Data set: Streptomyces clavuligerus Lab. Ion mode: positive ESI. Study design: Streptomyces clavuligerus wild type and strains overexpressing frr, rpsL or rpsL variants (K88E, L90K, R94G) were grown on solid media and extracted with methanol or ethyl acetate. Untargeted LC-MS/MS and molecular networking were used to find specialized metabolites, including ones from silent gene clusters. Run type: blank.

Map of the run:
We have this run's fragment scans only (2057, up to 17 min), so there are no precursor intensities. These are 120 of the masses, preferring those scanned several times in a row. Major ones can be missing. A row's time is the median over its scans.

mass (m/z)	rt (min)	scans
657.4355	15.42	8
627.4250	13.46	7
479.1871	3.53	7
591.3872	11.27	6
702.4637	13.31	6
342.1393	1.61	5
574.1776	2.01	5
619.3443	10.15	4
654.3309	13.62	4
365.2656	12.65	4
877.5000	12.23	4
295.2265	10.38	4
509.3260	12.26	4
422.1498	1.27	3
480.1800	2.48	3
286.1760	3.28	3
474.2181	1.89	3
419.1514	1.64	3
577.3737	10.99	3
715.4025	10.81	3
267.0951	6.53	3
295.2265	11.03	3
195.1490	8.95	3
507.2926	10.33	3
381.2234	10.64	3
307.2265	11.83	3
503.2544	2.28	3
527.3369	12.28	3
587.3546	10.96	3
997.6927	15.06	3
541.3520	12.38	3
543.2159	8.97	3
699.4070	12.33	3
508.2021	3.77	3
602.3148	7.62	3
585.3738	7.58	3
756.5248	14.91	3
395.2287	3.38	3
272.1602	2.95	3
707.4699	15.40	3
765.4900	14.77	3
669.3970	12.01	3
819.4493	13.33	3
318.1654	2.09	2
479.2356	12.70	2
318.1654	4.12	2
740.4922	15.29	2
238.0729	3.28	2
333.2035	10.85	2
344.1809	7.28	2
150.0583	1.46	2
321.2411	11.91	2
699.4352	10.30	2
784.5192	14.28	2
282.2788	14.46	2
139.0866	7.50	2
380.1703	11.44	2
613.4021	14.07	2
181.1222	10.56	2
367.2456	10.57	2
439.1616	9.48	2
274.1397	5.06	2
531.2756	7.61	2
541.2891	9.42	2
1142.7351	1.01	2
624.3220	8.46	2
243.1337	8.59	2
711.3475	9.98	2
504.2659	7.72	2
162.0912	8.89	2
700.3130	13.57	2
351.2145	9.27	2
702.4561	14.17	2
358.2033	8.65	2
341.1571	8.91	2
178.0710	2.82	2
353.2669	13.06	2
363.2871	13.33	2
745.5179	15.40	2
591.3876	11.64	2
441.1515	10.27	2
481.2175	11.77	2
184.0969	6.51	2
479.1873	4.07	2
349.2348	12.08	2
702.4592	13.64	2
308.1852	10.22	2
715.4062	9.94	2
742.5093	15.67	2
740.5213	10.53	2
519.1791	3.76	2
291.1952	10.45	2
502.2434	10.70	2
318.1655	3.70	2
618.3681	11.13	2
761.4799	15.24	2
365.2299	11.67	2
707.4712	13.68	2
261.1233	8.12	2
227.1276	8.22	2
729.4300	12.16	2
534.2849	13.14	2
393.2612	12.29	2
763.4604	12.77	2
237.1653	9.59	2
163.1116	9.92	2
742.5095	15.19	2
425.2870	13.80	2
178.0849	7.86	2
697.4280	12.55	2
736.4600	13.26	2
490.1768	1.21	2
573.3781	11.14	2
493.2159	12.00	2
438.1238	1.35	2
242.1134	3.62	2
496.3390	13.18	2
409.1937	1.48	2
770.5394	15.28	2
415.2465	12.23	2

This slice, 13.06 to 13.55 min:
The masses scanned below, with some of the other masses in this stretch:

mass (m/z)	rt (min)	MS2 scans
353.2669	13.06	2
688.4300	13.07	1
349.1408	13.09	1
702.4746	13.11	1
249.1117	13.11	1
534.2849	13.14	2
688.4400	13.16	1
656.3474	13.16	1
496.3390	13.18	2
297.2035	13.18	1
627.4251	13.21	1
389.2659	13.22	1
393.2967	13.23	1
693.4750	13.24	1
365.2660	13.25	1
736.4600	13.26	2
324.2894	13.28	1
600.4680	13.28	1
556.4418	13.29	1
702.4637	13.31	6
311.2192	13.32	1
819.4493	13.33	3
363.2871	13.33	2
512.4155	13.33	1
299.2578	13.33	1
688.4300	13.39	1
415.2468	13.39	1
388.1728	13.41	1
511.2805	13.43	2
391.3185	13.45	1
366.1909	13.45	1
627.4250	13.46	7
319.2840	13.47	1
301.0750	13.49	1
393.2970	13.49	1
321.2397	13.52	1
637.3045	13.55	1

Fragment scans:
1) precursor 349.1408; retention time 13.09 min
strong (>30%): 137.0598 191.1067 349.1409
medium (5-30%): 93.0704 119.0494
Fragments with one fitting formula: 93.0704 C7H9+. Formula candidates: C15H26O7P+, score 0.38; C20H22NaO4+, score 0.10.

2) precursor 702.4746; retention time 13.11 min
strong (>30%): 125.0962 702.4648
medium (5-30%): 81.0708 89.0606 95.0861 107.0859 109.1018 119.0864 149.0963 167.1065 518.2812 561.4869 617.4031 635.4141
Fragments with one fitting formula: 149.0963 C10H13O+, 125.0962 C8H13O+, 109.1018 C8H13+, 107.0859 C8H11+, 95.0861 C7H11+.

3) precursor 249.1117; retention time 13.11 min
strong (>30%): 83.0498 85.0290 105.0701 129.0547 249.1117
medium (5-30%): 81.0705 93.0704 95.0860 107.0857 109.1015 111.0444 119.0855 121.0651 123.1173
Best ion formula, uncertain: C14H17O4+. (p = 0.79).
Peak formulas, by exact mass: 81.0705 C6H9+ (C8H8O4 lost) | 83.0498 C5H7O+ (C9H10O3 lost) | 85.0290 C4H5O2+ (C10H12O2 lost) | 93.0704 C7H9+ (C7H8O4 lost) | 95.0860 C7H11+ (C7H6O4 lost) | 105.0701 C8H9+ (C6H8O4 lost) | 107.0857 C8H11+ (C6H6O4 lost) | 109.1015 C8H13+ (C6H4O4 lost) | 111.0444 C6H7O2+ (C8H10O2 lost) | 119.0855 C9H11+ (C5H6O4 lost) | 121.0651 C8H9O+ (C6H8O3 lost) | 129.0547 C6H9O3+ (C8H8O lost) | 249.1117 C14H17O4+ precursor

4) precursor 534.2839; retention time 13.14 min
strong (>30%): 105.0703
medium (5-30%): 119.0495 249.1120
Fragments with one fitting formula: 105.0703 C8H9+. Formula candidates: C32H40NO6+, score 0.19; C25H45NO9P+, score 0.11.

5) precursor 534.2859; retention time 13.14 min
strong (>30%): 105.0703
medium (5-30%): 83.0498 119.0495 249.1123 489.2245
Fragments with one fitting formula: 105.0703 C8H9+, 83.0498 C5H7O+. Formula candidates: C32H40NO6+, score 0.46.

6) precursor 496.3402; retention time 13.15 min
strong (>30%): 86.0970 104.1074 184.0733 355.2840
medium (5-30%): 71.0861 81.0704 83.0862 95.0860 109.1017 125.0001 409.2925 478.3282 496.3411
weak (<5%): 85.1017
Fragments are those of a lysophosphatidylcholine. Mass fits LPC 16:0, C24H50NO7P, as [M+H]+. The spectrum gives chain length, not branching or attachment site.
Peak formulas, by exact mass: 71.0861 C5H11+ | 81.0704 C6H9+ | 83.0862 C6H11+ | 85.1017 C6H13+ | 86.0970 C5H12N+ | 95.0860 C7H11+ | 104.1074 C5H14NO+ | 109.1017 C8H13+ | 125.0001 C2H6O4P+ | 184.0733 C5H15NO4P+ | 355.2840 C21H39O4+ | 478.3282 C24H49NO6P+ (H2O lost) | 496.3411 C24H51NO7P+ precursor

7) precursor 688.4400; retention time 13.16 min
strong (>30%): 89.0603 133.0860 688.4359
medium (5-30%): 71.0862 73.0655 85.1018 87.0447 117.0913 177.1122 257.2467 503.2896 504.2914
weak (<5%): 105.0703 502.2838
Fragments with one fitting formula: 133.0860 C6H13O3+, 117.0913 C6H13O2+, 89.0603 C4H9O2+, 87.0447 C4H7O2+, 85.1018 C6H13+, 73.0655 C4H9O+, 71.0862 C5H11+. Commonly read as 133.0860 (polyethylene glycol unit), 89.0603 (polyethylene glycol unit), though other structures fit.

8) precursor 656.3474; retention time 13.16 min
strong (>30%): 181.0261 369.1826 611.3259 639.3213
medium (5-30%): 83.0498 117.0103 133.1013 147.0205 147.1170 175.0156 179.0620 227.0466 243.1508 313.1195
Precursor loses NH3 to 639.3213, CH3NO to 611.3259. Fragments with one fitting formula: 147.1170 C11H15+, 133.1013 C10H13+, 83.0498 C5H7O+. Formula candidates: C33H56NO8P2+, score 0.36.

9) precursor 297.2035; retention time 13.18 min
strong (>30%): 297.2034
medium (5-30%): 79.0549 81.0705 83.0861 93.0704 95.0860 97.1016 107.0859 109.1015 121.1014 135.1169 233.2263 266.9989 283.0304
Fragments with one fitting formula: 97.1016 C7H13+, 95.0860 C7H11+, 93.0704 C7H9+, 83.0861 C6H11+, 81.0705 C6H9+, 79.0549 C6H7+.

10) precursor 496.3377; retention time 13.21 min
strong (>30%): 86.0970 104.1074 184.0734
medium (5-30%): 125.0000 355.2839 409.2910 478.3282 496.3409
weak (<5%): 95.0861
Lipid: LPC 16:0 (C24H50NO7P, [M+H]+).
Peak formulas, by exact mass: 86.0970 C5H12N+ | 95.0861 C7H11+ | 104.1074 C5H14NO+ | 125.0000 C2H6O4P+ | 184.0734 C5H15NO4P+ | 355.2839 C21H39O4+ | 478.3282 C24H49NO6P+ (H2O lost) | 496.3409 C24H51NO7P+ precursor

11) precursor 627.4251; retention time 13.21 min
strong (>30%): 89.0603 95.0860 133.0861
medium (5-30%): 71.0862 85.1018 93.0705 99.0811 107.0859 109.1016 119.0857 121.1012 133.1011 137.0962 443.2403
Fragments with one fitting formula: 137.0962 C9H13O+, 133.1011 C10H13+, 133.0861 C6H13O3+, 121.1012 C9H13+, 119.0857 C9H11+, 109.1016 C8H13+, 107.0859 C8H11+, 99.0811 C6H11O+, 95.0860 C7H11+, 93.0705 C7H9+, 89.0603 C4H9O2+, 85.1018 C6H13+, 71.0862 C5H11+. Commonly read as 133.0861 (polyethylene glycol unit), 89.0603 (polyethylene glycol unit), though other structures fit. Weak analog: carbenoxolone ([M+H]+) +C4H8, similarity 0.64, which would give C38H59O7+.

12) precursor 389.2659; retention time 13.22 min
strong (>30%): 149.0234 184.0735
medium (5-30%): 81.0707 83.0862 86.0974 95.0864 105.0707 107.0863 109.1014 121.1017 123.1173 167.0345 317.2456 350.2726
Fragments with one fitting formula: 123.1173 C9H15+, 121.1017 C9H13+, 109.1014 C8H13+, 107.0863 C8H11+, 83.0862 C6H11+.

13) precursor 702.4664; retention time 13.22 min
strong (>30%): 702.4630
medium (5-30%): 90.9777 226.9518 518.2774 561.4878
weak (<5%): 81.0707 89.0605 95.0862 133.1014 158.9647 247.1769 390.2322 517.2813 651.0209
Fragments with one fitting formula: 133.1014 C10H13+, 95.0862 C7H11+, 89.0605 C4H9O2+. Commonly read as 89.0605 (polyethylene glycol unit), though other structures fit.

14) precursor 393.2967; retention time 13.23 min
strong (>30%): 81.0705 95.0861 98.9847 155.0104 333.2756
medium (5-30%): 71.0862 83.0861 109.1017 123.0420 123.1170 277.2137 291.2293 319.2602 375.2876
Precursor loses H2O to 375.2876, C2H4O2 to 333.2756. Fragments with one fitting formula: 123.1170 C9H15+, 109.1017 C8H13+, 95.0861 C7H11+, 83.0861 C6H11+, 81.0705 C6H9+, 71.0862 C5H11+.

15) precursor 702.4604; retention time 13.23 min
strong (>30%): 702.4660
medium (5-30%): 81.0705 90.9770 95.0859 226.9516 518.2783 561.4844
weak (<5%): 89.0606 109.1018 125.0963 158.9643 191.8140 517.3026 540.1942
Fragments with one fitting formula: 125.0963 C8H13O+, 109.1018 C8H13+, 95.0859 C7H11+, 81.0705 C6H9+.

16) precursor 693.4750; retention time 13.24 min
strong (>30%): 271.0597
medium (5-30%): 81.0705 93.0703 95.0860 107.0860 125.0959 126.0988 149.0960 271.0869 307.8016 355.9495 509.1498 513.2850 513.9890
Fragments with one fitting formula: 149.0960 C10H13O+, 107.0860 C8H11+, 95.0860 C7H11+, 93.0703 C7H9+, 81.0705 C6H9+.

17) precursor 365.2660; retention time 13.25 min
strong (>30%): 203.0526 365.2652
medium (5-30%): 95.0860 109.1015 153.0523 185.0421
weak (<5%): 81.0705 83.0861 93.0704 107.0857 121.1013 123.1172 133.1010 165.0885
Fragments with one fitting formula: 133.1010 C10H13+, 123.1172 C9H15+, 121.1013 C9H13+, 109.1015 C8H13+, 107.0857 C8H11+, 95.0860 C7H11+, 93.0704 C7H9+, 83.0861 C6H11+, 81.0705 C6H9+.

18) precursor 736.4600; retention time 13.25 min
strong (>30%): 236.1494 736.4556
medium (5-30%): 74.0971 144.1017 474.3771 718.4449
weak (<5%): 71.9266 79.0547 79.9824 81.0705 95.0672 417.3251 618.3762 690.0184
Fragments with one fitting formula: 81.0705 C6H9+, 79.0547 C6H7+, 74.0971 C4H12N+.

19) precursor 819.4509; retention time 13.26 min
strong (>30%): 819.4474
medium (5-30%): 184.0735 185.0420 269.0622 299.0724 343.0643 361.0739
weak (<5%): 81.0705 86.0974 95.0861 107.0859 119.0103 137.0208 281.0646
Fragments with one fitting formula: 107.0859 C8H11+, 95.0861 C7H11+, 81.0705 C6H9+.

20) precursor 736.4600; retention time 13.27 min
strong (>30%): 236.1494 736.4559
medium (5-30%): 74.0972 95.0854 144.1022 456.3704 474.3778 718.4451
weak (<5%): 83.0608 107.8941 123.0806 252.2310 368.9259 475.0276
Fragments with one fitting formula: 144.1022 C7H14NO2+, 123.0806 C8H11O+, 95.0854 C7H11+, 83.0608 C4H7N2+.

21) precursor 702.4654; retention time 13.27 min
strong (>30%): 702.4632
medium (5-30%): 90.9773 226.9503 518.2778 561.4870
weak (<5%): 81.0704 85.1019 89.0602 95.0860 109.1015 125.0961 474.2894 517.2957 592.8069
Fragments with one fitting formula: 125.0961 C8H13O+, 109.1015 C8H13+, 95.0860 C7H11+, 89.0602 C4H9O2+, 85.1019 C6H13+, 81.0704 C6H9+. Commonly read as 89.0602 (polyethylene glycol unit), though other structures fit.

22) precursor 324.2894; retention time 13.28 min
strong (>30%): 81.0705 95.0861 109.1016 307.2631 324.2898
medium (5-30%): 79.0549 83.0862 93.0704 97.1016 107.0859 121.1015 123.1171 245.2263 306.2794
C20H38NO2+; most likely C20H37NO2 as [M+H]+. No structure assigned. (p = 0.96).
Peak formulas, by exact mass: 79.0549 C6H7+ | 81.0705 C6H9+ | 83.0862 C6H11+ | 93.0704 C7H9+ | 95.0861 C7H11+ | 97.1016 C7H13+ | 107.0859 C8H11+ | 109.1016 C8H13+ | 121.1015 C9H13+ | 123.1171 C9H15+ | 245.2263 C18H29+ | 306.2794 C20H36NO+ (H2O lost) | 307.2631 C20H35O2+ (NH3 lost) | 324.2898 C20H38NO2+ precursor

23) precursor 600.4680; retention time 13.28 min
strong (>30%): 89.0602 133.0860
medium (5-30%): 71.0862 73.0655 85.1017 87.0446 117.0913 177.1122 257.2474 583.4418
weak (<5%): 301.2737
[M+NH4]+, C30H62O10, CCCCCCCCCCCCOCCOCCOCCOCCOCCOCCOCCOCCOCCO, Polidocanol [level 2] Branching and double-bond position are not determined by this spectrum.
Peak formulas, by exact mass: 71.0862 C5H11+ | 73.0655 C4H9O+ | 85.1017 C6H13+ | 87.0446 C4H7O2+ | 89.0602 C4H9O2+ | 117.0913 C6H13O2+ | 133.0860 C6H13O3+ | 177.1122 C8H17O4+ | 257.2474 C16H33O2+ | 301.2737 C18H37O3+ | 583.4418 C30H63O10+ (NH3 lost)

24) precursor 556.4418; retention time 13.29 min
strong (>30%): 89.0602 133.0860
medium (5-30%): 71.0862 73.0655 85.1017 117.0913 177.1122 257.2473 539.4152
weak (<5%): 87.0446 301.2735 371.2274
Tentatively Octaethylene glycol monododecyl ether, CCCCCCCCCCCCOCCOCCOCCOCCOCCOCCOCCOCCO or a related isomer (C28H58O9, [M+NH4]+). (p = 0.58).
Peak formulas, by exact mass: 71.0862 C5H11+ | 73.0655 C4H9O+ | 85.1017 C6H13+ | 87.0446 C4H7O2+ | 89.0602 C4H9O2+ | 117.0913 C6H13O2+ | 133.0860 C6H13O3+ | 177.1122 C8H17O4+ | 257.2473 C16H33O2+ | 301.2735 C18H37O3+ | 371.2274 C16H35O9+ (C12H27N lost) | 539.4152 C28H59O9+ (NH3 lost)

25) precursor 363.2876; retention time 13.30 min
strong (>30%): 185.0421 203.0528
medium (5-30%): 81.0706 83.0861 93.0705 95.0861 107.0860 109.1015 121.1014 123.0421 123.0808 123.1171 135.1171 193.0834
Fragments with one fitting formula: 135.1171 C10H15+, 123.1171 C9H15+, 123.0808 C8H11O+, 121.1014 C9H13+, 109.1015 C8H13+, 107.0860 C8H11+, 95.0861 C7H11+, 93.0705 C7H9+, 83.0861 C6H11+, 81.0706 C6H9+.

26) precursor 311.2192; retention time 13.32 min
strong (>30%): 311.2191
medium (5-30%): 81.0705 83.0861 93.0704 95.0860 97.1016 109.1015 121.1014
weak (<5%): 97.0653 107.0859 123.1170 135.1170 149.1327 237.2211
Fragments with one fitting formula: 109.1015 C8H13+, 107.0859 C8H11+, 97.1016 C7H13+, 97.0653 C6H9O+, 95.0860 C7H11+, 93.0704 C7H9+, 83.0861 C6H11+, 81.0705 C6H9+. Formula candidates: C16H32NaO4+, score 0.18.

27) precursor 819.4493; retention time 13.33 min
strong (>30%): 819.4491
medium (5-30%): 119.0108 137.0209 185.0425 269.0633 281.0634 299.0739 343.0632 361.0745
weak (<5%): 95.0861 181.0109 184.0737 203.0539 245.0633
C42H68NaO14+; most likely C42H68O14 as [M+Na]+. No structure assigned. (p = 0.97).
Ranked candidates for C42H68O14 [M+Na]+: 0.47 Soyasaponin III, CC1(C)CC(O)C2(C)CCC3(C)C(=CCC4C5(C)CCC(OC6OC(C(=O)O)C(O)C(O)C6OC6OC(CO)C(O)C(O)C6O)C(C)(CO)C5CCC43C)C2C1 | 0.05 CC1(C)CCC2(CO)C(O)CC3(C)C(=CCC4C5(C)CCC(OC6OC(C(=O)O)C(O)C(O)C6OC6OC(CO)C(O)C(O)C6O)C(C)(C)C5CCC43C)C2C1 | 0.04 CC1(C)CCC2(C(=O)O)CCC3(C)C(CCC4C5(C)CCCC(C)(OC6OC(C(=O)O)C(O)C(O)C6OC6OC(CO)C(O)C(O)C6O)C5CCC43C)C2(C)C1 | 0.44 something else
Peak formulas, by exact mass: 95.0861 C7H11+ | 119.0108 C5H4NaO2+ | 137.0209 C5H6NaO3+ | 181.0109 C6H6NaO5+ | 185.0425 C6H10NaO5+ | 203.0539 C6H12NaO6+ | 245.0633 C8H14NaO7+ | 269.0633 C10H14NaO7+ | 281.0634 C11H14NaO7+ | 299.0739 C11H16NaO8+ | 343.0632 C12H16NaO10+ | 361.0745 C12H18NaO11+ | 819.4491 C42H68NaO14+ precursor

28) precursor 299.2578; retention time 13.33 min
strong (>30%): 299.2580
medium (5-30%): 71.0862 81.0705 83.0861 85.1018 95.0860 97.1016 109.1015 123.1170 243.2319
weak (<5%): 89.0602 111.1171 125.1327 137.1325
Tentatively the lipid MG 15:0 (C18H36O4, [M+H-H2O]+). (p = 0.56).
Peak formulas, by exact mass: 71.0862 C5H11+ | 81.0705 C6H9+ | 83.0861 C6H11+ | 85.1018 C6H13+ | 95.0860 C7H11+ | 97.1016 C7H13+ | 109.1015 C8H13+ (C10H22O3 lost) | 111.1171 C8H15+ (C10H20O3 lost) | 123.1170 C9H15+ (C9H20O3 lost) | 125.1327 C9H17+ (C9H18O3 lost) | 137.1325 C10H17+ (C8H18O3 lost) | 243.2319 C15H31O2+ (C3H4O lost) | 299.2580 C18H35O3+ precursor

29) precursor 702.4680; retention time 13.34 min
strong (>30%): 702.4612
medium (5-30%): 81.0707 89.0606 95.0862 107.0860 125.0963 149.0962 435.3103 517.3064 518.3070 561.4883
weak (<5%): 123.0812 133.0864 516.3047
Fragments with one fitting formula: 149.0962 C10H13O+, 133.0864 C6H13O3+, 125.0963 C8H13O+, 123.0812 C8H11O+, 107.0860 C8H11+, 95.0862 C7H11+. Commonly read as 133.0864 (polyethylene glycol unit), though other structures fit.

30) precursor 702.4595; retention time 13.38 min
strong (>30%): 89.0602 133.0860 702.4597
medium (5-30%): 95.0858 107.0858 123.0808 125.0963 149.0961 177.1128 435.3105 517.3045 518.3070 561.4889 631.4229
Fragments with one fitting formula: 149.0961 C10H13O+, 133.0860 C6H13O3+, 125.0963 C8H13O+, 123.0808 C8H11O+, 107.0858 C8H11+, 95.0858 C7H11+, 89.0602 C4H9O2+. Commonly read as 133.0860 (polyethylene glycol unit), 89.0602 (polyethylene glycol unit), though other structures fit.

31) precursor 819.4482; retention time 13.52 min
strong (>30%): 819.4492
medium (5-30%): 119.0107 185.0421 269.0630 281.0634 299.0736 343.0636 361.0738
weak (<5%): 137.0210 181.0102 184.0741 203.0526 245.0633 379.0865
C42H68NaO14+; most likely C42H68O14 as [M+Na]+. No structure assigned. (p = 0.98). Likely class: Prenol lipids.
Ranked candidates for C42H68O14 [M+Na]+: 0.47 Soyasaponin III, CC1(C)CC(O)C2(C)CCC3(C)C(=CCC4C5(C)CCC(OC6OC(C(=O)O)C(O)C(O)C6OC6OC(CO)C(O)C(O)C6O)C(C)(CO)C5CCC43C)C2C1 | 0.05 CC1(C)CCC2(CO)C(O)CC3(C)C(=CCC4C5(C)CCC(OC6OC(C(=O)O)C(O)C(O)C6OC6OC(CO)C(O)C(O)C6O)C(C)(C)C5CCC43C)C2C1 | 0.04 CC1(C)CCC2(C(=O)O)CCC3(C)C(CCC4C5(C)CCCC(C)(OC6OC(C(=O)O)C(O)C(O)C6OC6OC(CO)C(O)C(O)C6O)C5CCC43C)C2(C)C1 | 0.44 something else
Peak formulas, by exact mass: 119.0107 C5H4NaO2+ | 137.0210 C5H6NaO3+ | 181.0102 C6H6NaO5+ | 185.0421 C6H10NaO5+ | 203.0526 C6H12NaO6+ | 245.0633 C8H14NaO7+ | 269.0630 C10H14NaO7+ | 281.0634 C11H14NaO7+ | 299.0736 C11H16NaO8+ | 343.0636 C12H16NaO10+ | 361.0738 C12H18NaO11+ | 819.4492 C42H68NaO14+ precursor

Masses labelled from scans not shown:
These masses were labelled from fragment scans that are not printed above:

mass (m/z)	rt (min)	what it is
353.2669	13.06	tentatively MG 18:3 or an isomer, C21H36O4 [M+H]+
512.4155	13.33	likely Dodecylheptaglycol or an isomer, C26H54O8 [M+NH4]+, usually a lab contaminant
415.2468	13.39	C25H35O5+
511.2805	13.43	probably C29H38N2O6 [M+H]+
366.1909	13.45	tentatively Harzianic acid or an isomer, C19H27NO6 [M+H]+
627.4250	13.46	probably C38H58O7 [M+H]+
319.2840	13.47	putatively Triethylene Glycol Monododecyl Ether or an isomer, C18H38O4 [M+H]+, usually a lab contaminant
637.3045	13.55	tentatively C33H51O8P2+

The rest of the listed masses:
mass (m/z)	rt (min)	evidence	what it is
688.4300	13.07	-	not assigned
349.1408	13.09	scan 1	not assigned
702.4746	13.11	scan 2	not assigned
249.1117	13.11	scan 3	tentatively C14H17O4+
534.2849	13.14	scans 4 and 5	not assigned
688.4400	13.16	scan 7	not assigned
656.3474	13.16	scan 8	not assigned
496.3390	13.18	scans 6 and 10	LPC 16:0, C24H50NO7P [M+H]+
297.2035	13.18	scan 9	not assigned
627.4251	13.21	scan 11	not assigned
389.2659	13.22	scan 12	not assigned
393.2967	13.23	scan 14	not assigned
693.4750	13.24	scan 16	not assigned
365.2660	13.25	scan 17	not assigned
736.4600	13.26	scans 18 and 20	not assigned
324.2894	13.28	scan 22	probably C20H37NO2 [M+H]+
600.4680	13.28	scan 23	putatively Polidocanol or an isomer, C30H62O10 [M+NH4]+, usually a lab contaminant
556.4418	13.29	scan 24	tentatively Octaethylene glycol monododecyl ether or an isomer, C28H58O9 [M+NH4]+, usually a lab contaminant
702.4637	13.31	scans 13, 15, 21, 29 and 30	not assigned
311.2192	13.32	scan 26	not assigned
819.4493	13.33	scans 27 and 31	probably C42H68O14 [M+Na]+
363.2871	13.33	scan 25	not assigned
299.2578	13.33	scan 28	tentatively MG 15:0, C18H36O4 [M+H-H2O]+
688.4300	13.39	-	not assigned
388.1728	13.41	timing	probably [M+Na]+ of the molecule that gives 366.1909 (tentatively Harzianic acid or an isomer)
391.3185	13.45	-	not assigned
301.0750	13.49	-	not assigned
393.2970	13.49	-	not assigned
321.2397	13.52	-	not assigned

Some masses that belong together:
- At 13.45 min, 2 masses probably come from one molecule, tentatively Harzianic acid or an isomer (C19H27NO6): 366.1909 [M+H]+ and 388.1728 [M+Na]+.